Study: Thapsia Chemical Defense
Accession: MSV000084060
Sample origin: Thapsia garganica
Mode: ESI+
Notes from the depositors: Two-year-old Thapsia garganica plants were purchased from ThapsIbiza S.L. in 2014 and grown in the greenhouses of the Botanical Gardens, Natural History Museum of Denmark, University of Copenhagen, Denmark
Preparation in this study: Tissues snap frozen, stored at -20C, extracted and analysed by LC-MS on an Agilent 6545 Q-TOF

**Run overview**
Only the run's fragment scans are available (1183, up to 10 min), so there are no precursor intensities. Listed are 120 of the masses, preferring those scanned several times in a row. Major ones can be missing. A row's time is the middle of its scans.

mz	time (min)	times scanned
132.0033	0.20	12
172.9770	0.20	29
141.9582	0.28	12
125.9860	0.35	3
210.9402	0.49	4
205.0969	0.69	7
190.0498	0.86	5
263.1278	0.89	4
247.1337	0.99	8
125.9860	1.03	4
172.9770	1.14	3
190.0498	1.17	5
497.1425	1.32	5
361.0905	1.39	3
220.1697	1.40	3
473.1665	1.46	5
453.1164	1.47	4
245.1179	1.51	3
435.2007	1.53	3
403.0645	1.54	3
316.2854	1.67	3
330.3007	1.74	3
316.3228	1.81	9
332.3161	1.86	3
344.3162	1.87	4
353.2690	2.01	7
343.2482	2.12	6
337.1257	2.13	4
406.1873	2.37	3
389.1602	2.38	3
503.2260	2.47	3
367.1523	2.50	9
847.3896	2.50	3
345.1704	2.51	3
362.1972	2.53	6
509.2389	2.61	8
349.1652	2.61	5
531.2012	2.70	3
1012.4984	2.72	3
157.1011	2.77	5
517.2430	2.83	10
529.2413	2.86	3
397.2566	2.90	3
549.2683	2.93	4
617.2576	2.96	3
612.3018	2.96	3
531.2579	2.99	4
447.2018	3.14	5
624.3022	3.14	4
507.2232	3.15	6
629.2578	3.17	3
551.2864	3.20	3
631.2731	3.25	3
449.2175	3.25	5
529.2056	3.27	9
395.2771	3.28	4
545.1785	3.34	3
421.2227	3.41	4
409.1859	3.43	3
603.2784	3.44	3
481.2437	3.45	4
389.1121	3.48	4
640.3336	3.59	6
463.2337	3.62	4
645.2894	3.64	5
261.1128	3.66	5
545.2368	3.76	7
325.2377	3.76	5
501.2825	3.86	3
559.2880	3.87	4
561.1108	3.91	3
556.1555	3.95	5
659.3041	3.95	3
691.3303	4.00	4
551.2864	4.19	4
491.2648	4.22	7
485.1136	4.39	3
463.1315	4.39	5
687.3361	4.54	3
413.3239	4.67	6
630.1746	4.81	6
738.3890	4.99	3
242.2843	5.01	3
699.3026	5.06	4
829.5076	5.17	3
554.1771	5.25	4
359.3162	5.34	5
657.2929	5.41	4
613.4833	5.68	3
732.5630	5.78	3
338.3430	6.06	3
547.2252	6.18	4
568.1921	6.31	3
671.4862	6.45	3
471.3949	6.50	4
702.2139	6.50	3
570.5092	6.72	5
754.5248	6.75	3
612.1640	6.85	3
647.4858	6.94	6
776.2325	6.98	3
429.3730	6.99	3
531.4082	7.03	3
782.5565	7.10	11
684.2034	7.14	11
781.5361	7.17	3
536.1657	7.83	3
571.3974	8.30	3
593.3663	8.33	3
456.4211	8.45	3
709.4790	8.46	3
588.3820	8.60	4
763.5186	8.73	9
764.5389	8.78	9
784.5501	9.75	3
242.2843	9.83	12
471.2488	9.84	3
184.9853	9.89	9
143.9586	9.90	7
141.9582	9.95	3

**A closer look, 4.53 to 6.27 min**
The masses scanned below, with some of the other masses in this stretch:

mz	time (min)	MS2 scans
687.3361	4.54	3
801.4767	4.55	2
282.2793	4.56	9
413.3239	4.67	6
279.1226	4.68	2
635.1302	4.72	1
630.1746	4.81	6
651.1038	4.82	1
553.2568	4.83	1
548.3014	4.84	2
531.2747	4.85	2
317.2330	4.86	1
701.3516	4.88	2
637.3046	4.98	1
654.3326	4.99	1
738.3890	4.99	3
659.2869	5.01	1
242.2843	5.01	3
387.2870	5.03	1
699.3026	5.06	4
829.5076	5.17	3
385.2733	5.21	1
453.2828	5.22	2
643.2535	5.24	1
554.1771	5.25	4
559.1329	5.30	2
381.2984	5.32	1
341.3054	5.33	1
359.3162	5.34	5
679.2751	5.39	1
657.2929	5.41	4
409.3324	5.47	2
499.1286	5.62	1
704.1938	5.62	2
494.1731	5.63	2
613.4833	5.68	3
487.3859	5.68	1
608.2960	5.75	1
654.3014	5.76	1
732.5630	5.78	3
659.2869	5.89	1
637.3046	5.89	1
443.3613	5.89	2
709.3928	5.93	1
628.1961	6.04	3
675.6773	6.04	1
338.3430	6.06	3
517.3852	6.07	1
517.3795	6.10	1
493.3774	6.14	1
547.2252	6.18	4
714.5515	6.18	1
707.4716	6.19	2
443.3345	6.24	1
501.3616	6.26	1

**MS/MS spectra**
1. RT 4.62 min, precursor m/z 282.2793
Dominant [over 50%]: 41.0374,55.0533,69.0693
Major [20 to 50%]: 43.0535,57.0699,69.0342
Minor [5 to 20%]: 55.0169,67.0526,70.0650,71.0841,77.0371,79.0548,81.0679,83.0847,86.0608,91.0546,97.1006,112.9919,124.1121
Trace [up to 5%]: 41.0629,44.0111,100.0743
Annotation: C18H36NO+; most likely C18H35NO as [M+H]+. No structure assigned. Estimated probability 0.93.
Annotated peaks:
43.0535: C3H7+
55.0169: C3H3O+
55.0533: C4H7+
57.0699: C4H9+
69.0342: C4H5O+
69.0693: C5H9+
70.0650: C4H8N+
79.0548: C6H7+
83.0847: C6H11+ (C12H25NO lost)
86.0608: C4H8NO+ (C14H28 lost)
91.0546: C7H7+
97.1006: C7H13+ (C11H23NO lost)
124.1121: C8H14N+ (C10H22O lost)

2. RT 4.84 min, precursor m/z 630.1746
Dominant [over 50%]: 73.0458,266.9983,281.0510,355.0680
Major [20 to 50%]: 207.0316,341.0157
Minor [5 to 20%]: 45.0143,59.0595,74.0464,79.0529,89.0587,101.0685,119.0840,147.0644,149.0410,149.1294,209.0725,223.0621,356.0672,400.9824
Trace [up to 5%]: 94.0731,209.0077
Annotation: Fragments with one fitting formula: 89.0587 C4H9O2+, 59.0595 C2H7N2+. No confident formula. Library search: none.

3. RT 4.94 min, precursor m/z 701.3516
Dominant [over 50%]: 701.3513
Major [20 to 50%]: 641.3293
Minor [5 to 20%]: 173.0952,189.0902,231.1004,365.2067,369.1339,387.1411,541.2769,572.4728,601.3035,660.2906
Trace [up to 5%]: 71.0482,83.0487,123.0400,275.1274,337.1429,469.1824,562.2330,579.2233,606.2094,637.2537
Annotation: The ion is C36H54NaO12+. Estimated probability 0.92.
Annotated peaks:
71.0482: C4H7O+
83.0487: C5H7O+
173.0952: C12H13O+
189.0902: C12H13O2+
231.1004: C14H15O3+
275.1274: C16H19O4+
337.1429: C21H21O4+
365.2067: C22H30NaO3+
469.1824: C24H30NaO8+
601.3035: C33H45O10+
641.3293: C34H50NaO10+ (C2H4O2 lost)
701.3513: C36H54NaO12+ precursor

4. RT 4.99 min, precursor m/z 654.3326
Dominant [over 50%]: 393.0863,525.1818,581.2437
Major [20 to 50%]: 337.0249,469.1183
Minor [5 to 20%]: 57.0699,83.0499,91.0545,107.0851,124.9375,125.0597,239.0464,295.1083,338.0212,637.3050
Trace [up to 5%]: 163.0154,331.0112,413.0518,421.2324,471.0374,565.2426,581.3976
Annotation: [M+NH4]+ of C33H50O8P2; best candidate, uncertain: CC(C)(C)c1ccc(OP2(=O)OCC3(CO2)COP(=O)(Oc2ccc(C(C)(C)C)cc2C(C)(C)C)OC3)c(C(C)(C)C)c1. Estimated probability 0.62.
Annotated peaks:
57.0699: C4H9+
83.0499: C5H7O+
91.0545: C7H7+
107.0851: C8H11+
125.0597: C7H9O2+
239.0464: C11H12O4P+
331.0112: C12H13O7P2+
393.0863: C15H23O8P2+
413.0518: C17H19O8P2+
469.1183: C21H27O8P2+ (C12H27N lost)
525.1818: C25H35O8P2+ (C8H19N lost)
581.2437: C29H43O8P2+ (C4H11N lost)
637.3050: C33H51O8P2+ (NH3 lost)
Chance of each structure for C33H50O8P2 [M+NH4]+:
CC(C)(C)c1ccc(OP2(=O)OCC3(CO2)COP(=O)(Oc2ccc(C(C)(C)C)cc2C(C)(C)C)OC3)c(C(C)(C)C)c1, p=0.62
something else, p=0.38

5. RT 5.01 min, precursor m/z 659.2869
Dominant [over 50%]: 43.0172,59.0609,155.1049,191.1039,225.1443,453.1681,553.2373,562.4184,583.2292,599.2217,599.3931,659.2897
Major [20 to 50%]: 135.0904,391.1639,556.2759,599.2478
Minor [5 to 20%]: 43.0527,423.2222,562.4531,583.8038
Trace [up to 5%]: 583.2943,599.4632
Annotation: Elutes with scan 4, and the two masses fit one molecule, C33H50O8P2, as [M+NH4]+ there and [M+Na]+ here. That would make the ion C33H50NaO8P2+.

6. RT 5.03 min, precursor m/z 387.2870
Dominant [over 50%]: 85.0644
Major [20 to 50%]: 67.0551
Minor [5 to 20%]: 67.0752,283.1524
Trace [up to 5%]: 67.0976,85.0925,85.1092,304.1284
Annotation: Fragments with one fitting formula: 67.0551 C5H7+. Tentative formulas, best first: C25H39O3+ 0.21. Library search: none.

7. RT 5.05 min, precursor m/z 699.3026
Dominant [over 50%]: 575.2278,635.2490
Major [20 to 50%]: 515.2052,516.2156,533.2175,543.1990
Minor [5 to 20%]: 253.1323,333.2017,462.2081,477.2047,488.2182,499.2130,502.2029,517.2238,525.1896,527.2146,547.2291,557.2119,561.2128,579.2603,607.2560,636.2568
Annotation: C38H43N4O9+; most likely C38H42N4O9 as [M+H]+. No structure assigned. Estimated probability 0.76.
Annotated peaks:
253.1323: C16H17N2O+
333.2017: C15H29N2O6+
462.2081: C31H28NO3+
477.2047: C32H29O4+
515.2052: C31H31O7+ (C7H12N4O2 lost)
516.2156: C34H30NO4+ (C4H13N3O5 lost)
525.1896: C32H29O7+ (C6H14N4O2 lost)
543.1990: C32H31O8+ (C6H12N4O lost)
547.2291: C32H35O8+ (C6H8N4O lost)
557.2119: C31H31N3O7+•
561.2128: C32H33O9+ (C6H10N4 lost)
575.2278: C33H35O9+ (C5H8N4 lost)
607.2560: C35H35N4O6+ (C3H8O3 lost)
635.2490: C36H35N4O7+

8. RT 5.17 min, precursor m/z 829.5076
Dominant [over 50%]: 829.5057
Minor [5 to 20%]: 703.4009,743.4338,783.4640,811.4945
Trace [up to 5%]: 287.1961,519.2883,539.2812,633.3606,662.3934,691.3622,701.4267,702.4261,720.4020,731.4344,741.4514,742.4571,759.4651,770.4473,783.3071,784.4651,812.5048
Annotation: Losses from the precursor: H2O to 811.4945, C2H6O to 783.4640. No confident formula. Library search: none.

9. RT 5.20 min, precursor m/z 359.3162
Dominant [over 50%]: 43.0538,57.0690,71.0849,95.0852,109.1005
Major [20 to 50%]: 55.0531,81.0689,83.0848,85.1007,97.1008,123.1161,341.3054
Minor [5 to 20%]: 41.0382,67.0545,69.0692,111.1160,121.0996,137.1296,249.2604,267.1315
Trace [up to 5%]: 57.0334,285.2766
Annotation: C21H43O4+; most likely C21H42O4 as [M+H]+. No structure assigned. Estimated probability 0.95.
Annotated peaks:
41.0382: C3H5+
43.0538: C3H7+
57.0334: C3H5O+
57.0690: C4H9+
67.0545: C5H7+
69.0692: C5H9+
71.0849: C5H11+
81.0689: C6H9+
83.0848: C6H11+
85.1007: C6H13+
95.0852: C7H11+
97.1008: C7H13+
109.1005: C8H13+
111.1160: C8H15+
123.1161: C9H15+
285.2766: C18H37O2+ (C3H6O2 lost)
341.3054: C21H41O3+ (H2O lost)

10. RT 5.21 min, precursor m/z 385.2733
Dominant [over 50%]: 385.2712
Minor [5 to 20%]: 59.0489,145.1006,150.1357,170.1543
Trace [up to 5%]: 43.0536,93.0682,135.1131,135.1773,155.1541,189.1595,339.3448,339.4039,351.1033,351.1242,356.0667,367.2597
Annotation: Ion formula probably C25H37O3+. A better scan would help confirm this.

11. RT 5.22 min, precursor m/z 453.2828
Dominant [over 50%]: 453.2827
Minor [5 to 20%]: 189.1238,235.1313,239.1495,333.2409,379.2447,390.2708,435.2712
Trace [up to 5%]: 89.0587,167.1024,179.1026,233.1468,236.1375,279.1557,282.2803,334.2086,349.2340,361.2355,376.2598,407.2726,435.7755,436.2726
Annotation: Losses from the precursor: H2O to 435.2712. Fragments with one fitting formula: 89.0587 C4H9O2+. No confident formula. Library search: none.

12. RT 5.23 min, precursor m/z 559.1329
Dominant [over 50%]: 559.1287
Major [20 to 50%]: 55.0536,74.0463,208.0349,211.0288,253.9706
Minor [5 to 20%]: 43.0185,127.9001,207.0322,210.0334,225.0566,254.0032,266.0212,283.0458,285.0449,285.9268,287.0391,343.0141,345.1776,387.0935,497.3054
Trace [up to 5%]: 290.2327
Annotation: Fragments with one fitting formula: 55.0536 C4H7+, 43.0185 C2H3O+. No confident formula. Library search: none.

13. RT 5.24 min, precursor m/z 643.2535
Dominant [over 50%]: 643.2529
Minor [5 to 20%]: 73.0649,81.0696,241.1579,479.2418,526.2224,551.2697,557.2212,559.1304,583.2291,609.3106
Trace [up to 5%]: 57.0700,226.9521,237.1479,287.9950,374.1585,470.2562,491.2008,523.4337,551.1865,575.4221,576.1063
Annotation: Losses from the precursor: C2H4O2 to 583.2291. Fragments with one fitting formula: 81.0696 C6H9+, 73.0649 C4H9O+, 57.0700 C4H9+. No confident formula. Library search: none.

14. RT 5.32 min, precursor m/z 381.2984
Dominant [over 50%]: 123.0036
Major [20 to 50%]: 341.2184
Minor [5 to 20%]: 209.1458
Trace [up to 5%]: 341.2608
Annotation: Comes out with scan 9, and the two masses fit one molecule, C21H42O4, as [M+H]+ there and [M+Na]+ here. The ion is then C21H42NaO4+.

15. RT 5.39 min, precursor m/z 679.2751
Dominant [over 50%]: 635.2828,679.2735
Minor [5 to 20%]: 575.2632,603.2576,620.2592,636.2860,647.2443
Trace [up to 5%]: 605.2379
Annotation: Ion formula probably C36H40N4NaO8+. Estimated probability 0.50.
Annotated peaks:
635.2828: C35H40N4NaO6+ (CO2 lost)
647.2443: C35H36N4NaO7+ (CH4O lost)
679.2735: C36H40N4NaO8+ precursor
Chance of each structure for C36H40N4O8 [M+Na]+:
Cc1c2[nH]c(c1CCC(=O)O)C=c1[nH]c(c(CCC(=O)O)c1C)=Cc1[nH]c(c(CCC(=O)O)c1C)C=c1[nH]c(c(CCC(=O)O)c1C)=C2, p=0.08
CCc1c(C)c2cc3[nH]c(cc4nc(c(CC(=O)OC)c5nc(cc1[nH]2)C(C)=C5C(=O)OC)C(CCC(=O)OC)C4C)c(C)c3C(=O)O, p=0.04
something else, p=0.88

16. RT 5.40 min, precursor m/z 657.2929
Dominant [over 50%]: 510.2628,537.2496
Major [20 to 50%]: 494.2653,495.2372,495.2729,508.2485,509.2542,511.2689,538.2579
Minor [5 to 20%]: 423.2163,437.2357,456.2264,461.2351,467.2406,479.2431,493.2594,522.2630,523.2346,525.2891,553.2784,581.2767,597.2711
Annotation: Ion formula probably C36H41N4O8+. Estimated probability 0.71.
Annotated peaks:
456.2264: C28H30N3O3+
461.2351: C30H29N4O+ (C6H12O7 lost)
508.2485: C33H34NO4+ (C3H7N3O4 lost)
510.2628: C33H36NO4+ (C3H5N3O4 lost)
522.2630: C34H36NO4+ (C2H5N3O4 lost)
538.2579: C34H36NO5+ (C2H5N3O3 lost)
581.2767: C34H37N4O5+ (C2H4O3 lost)
597.2711: C34H37N4O6+ (C2H4O2 lost)

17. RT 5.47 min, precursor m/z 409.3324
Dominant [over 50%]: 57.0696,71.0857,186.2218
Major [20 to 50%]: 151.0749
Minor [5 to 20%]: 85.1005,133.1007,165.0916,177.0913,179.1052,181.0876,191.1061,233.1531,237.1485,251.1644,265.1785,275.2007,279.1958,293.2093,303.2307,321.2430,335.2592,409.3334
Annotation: Fragments with one fitting formula: 165.0916 C10H13O2+, 133.1007 C10H13+, 85.1005 C6H13+, 71.0857 C5H11+, 57.0696 C4H9+. No confident formula. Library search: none.

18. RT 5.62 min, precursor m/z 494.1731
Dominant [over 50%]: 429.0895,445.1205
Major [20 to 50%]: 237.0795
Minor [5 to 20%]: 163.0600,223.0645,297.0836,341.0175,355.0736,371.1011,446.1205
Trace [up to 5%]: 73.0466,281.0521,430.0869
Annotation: Reads as siloxane background ion. A better scan would help confirm this. Estimated probability 0.93.

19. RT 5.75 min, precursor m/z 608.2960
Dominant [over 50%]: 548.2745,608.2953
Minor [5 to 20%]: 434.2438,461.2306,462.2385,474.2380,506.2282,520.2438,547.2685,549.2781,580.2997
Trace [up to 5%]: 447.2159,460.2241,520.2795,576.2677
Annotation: Ion formula probably C36H39N4O5+. What was isolated is the M+1 isotope of that ion. Estimated probability 0.61.

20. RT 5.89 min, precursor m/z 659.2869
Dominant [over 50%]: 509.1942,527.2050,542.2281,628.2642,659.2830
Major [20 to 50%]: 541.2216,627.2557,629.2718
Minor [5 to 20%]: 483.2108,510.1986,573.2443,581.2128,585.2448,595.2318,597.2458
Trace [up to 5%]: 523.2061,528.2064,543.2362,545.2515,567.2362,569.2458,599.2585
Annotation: C37H40N4NaO6+; most likely C37H40N4O6 as [M+Na]+. No structure assigned. Estimated probability 0.71.
Annotated peaks:
483.2108: C29H32NaO5+ (C8H8N4O lost)
523.2061: C31H32NaO6+ (C6H8N4 lost)
527.2050: C31H28N4NaO3+ (C6H12O3 lost)
573.2443: C33H34N4NaO4+ (C4H6O2 lost)
585.2448: C34H34N4NaO4+ (C3H6O2 lost)
599.2585: C35H36N4NaO4+ (C2H4O2 lost)
627.2557: C36H36N4NaO5+ (CH4O lost)
628.2642: C36H37N4NaO5+•
629.2718: C36H38N4NaO5+ (CH2O lost)
659.2830: C37H40N4NaO6+ precursor
Chance of each structure for C37H40N4O6 [M+Na]+:
C=CC1=C(C)C2=CC3=NC(=C(CC(=O)OC)C4=NC(=CC5=NC(=CC1=N2)C(C)=C5CC)C(C)=C4C(=O)OC)C(CCC(=O)OC)C3C, p=0.19
C=Cc1c2[nH]c(c1C)C=C1NC(=C3c4[nH]c(c(C)c4C(=O)C3C(=O)OC)C=c3[nH]c(c(C=O)c3CC)=C2)C(CCC(=O)OCC)C1C, p=0.19
something else, p=0.62

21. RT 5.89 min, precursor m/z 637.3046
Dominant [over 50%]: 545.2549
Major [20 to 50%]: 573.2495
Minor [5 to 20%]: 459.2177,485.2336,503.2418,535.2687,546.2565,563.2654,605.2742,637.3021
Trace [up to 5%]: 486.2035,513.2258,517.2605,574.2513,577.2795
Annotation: Comes out with scan 20, and the two masses fit one molecule, C37H40N4O6, as [M+Na]+ there and [M+H]+ here. That would make the ion C37H41N4O6+.
Annotated peaks:
535.2687: C33H35N4O3+ (C4H6O3 lost)
545.2549: C34H33N4O3+ (C3H8O3 lost)
563.2654: C34H35N4O4+ (C3H6O2 lost)
573.2495: C35H33N4O4+
605.2742: C36H37N4O5+ (CH4O lost)
637.3021: C37H41N4O6+ precursor
Chance of each structure for C37H40N4O6 [M+H]+:
C=Cc1c(C)c2cc3nc(c(CC(=O)OC)c4[nH]c(cc5nc(cc1[nH]2)C(C)=C5CC)c(C)c4C(=O)OC)C(CCC(=O)OC)=C3C (in silico), p=0.08
C=Cc1cc2cc3[nH]c(cc4nc(cc5nc(cc1[nH]2)C(C)=C5CCC(=O)OC)C(CCC(=O)OC)=C4C)c(C)c3CCC(=O)OC, p=0.03
something else, p=0.89

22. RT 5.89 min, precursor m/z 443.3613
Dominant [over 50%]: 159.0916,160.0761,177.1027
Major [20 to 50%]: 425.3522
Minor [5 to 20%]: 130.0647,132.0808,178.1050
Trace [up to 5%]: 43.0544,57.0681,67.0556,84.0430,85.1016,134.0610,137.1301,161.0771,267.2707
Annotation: Tentatively C18 0 N-Acyl Serotonin, CCCCCCCCCCCCCCCCCC(=O)NCCc1c[nH]c2ccc(O)cc12 or a related isomer (C28H46N2O2, [M+H]+). Estimated probability 0.62.
Annotated peaks:
43.0544: C3H7+
85.1016: C6H13+
130.0647: C9H8N+
132.0808: C9H10N+
159.0916: C10H11N2+
160.0761: C10H10NO+
177.1027: C10H13N2O+
425.3522: C28H45N2O+ (H2O lost)

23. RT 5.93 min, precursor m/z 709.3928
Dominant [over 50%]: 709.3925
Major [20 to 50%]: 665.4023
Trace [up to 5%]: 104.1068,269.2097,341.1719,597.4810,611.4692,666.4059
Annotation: Losses from the precursor: CO2 to 665.4023. Fragments with one fitting formula: 104.1068 C5H14NO+. No confident formula. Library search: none.

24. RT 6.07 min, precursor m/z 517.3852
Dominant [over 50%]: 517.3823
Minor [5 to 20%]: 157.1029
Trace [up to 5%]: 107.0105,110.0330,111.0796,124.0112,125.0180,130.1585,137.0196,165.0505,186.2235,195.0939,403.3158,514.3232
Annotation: The ion is C30H54NaO5+. Another ion of the same compound would help confirm this.

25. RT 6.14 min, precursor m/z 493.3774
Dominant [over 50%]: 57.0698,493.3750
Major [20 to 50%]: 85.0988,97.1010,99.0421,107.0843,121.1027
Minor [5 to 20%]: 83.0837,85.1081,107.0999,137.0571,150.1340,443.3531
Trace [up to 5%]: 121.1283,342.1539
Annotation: [M+Na]+ of C30H50N2O2; probably N-arachinoyl-5-hydroxytryptamide, CCCCCCCCCCCCCCCCCCCC(=O)NCCc1c[nH]c2ccc(O)cc12 or a near isomer. Estimated probability 0.75. Likely class: Indoles and derivatives. Another ion of the same compound would help confirm this.
Annotated peaks:
57.0698: C4H9+
97.1010: C7H13+
99.0421: C3H8NaO2+
137.0571: C6H10NaO2+
493.3750: C30H50N2NaO2+ precursor

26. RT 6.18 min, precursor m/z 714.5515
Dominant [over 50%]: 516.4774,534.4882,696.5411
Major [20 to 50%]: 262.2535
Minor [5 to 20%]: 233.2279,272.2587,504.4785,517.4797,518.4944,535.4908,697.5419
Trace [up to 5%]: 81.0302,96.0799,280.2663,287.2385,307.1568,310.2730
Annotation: A weak lead: HexCer 34:2;O3, C40H75NO9, [M+H]+. Estimated probability 0.59.
Annotated peaks:
262.2535: C18H32N+
272.2587: C16H34NO2+
504.4785: C33H62NO2+
516.4774: C34H62NO2+ (C6H14O7 lost)
518.4944: C34H64NO2+ (C6H12O7 lost)
534.4882: C34H64NO3+ (C6H12O6 lost)
696.5411: C40H74NO8+ (H2O lost)

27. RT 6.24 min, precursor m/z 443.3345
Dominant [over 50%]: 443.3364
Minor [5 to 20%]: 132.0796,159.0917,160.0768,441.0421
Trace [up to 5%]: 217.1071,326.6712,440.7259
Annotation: Ion formula probably C23H48NaO6+. A better scan would help confirm this.

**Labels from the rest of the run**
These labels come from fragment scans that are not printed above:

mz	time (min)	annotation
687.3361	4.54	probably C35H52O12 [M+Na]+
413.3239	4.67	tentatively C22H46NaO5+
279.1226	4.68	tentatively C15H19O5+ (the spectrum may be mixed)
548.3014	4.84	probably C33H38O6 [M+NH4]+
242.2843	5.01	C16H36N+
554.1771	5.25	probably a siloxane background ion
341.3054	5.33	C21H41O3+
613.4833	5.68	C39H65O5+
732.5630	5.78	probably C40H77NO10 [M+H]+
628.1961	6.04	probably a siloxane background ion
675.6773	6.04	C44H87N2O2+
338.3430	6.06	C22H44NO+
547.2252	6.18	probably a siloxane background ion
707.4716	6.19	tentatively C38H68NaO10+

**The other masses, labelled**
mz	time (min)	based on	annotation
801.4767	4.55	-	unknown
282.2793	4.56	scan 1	probably C18H35NO [M+H]+
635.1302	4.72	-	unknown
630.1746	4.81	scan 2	unknown
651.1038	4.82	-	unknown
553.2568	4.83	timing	probably [M+Na]+ of the molecule that gives 548.3014 (C33H38O6)
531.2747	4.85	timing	probably [M+H]+ of the molecule that gives 548.3014 (C33H38O6)
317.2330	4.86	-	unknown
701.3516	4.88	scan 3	C36H54NaO12+
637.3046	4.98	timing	probably [M+H]+ of the molecule that gives 654.3326 (C33H50O8P2), usually a lab contaminant
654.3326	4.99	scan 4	tentatively CC(C)(C)c1ccc(OP2(=O)OCC3(CO2)COP(=O)(Oc2ccc(C(C)(C)C)cc2C(C)(C)C)OC3)c(C(C)(C)C)c1, C33H50O8P2 [M+NH4]+, usually a lab contaminant
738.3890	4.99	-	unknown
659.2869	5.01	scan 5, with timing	probably [M+Na]+ of the molecule that gives 654.3326 (C33H50O8P2), usually a lab contaminant
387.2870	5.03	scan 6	unknown
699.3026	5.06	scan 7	probably C38H42N4O9 [M+H]+
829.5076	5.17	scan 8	unknown
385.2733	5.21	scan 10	tentatively C25H37O3+
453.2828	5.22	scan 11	unknown
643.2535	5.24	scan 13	unknown
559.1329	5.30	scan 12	unknown
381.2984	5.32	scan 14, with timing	probably [M+Na]+ of the molecule that gives 359.3162 (C21H42O4)
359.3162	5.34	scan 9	probably C21H42O4 [M+H]+
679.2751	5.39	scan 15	tentatively C36H40N4NaO8+
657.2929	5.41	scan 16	tentatively C36H41N4O8+
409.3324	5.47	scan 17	unknown
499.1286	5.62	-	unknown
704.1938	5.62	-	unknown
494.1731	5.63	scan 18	probably a siloxane background ion
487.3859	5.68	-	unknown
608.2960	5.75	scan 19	perhaps an isotope peak of C36H39N4O5+
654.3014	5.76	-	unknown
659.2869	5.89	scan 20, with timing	probably [M+Na]+ of the molecule that gives 637.3046 (C37H40N4O6)
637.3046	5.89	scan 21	probably C37H40N4O6 [M+H]+
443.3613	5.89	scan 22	tentatively C18 0 N-Acyl Serotonin or an isomer, C28H46N2O2 [M+H]+
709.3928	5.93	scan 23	unknown
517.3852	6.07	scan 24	probably C30H54NaO5+
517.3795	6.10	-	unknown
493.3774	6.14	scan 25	likely N-arachinoyl-5-hydroxytryptamide or an isomer, C30H50N2O2 [M+Na]+
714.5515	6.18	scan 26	tentatively HexCer 34:2;O3, C40H75NO9 [M+H]+
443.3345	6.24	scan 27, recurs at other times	tentatively C23H48NaO6+ (perhaps background, or a peak's tail)
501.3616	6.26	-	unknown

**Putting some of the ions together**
- At 4.84 min, 3 masses probably come from one molecule, C33H38O6: 548.3014 [M+NH4]+, 531.2747 [M+H]+ and 553.2568 [M+Na]+.
- At 4.99 min, 3 masses probably come from one molecule, tentatively CC(C)(C)c1ccc(OP2(=O)OCC3(CO2)COP(=O)(Oc2ccc(C(C)(C)C)cc2C(C)(C)C)OC3)c(C(C)(C)C)c1 (C33H50O8P2), usually a lab contaminant: 654.3326 [M+NH4]+, 637.3046 [M+H]+ and 659.2869 [M+Na]+.
- At 5.34 min, 2 masses probably come from one molecule, C21H42O4: 359.3162 [M+H]+ and 381.2984 [M+Na]+.
- At 5.89 min, 2 masses probably come from one molecule, C37H40N4O6: 637.3046 [M+H]+ and 659.2869 [M+Na]+.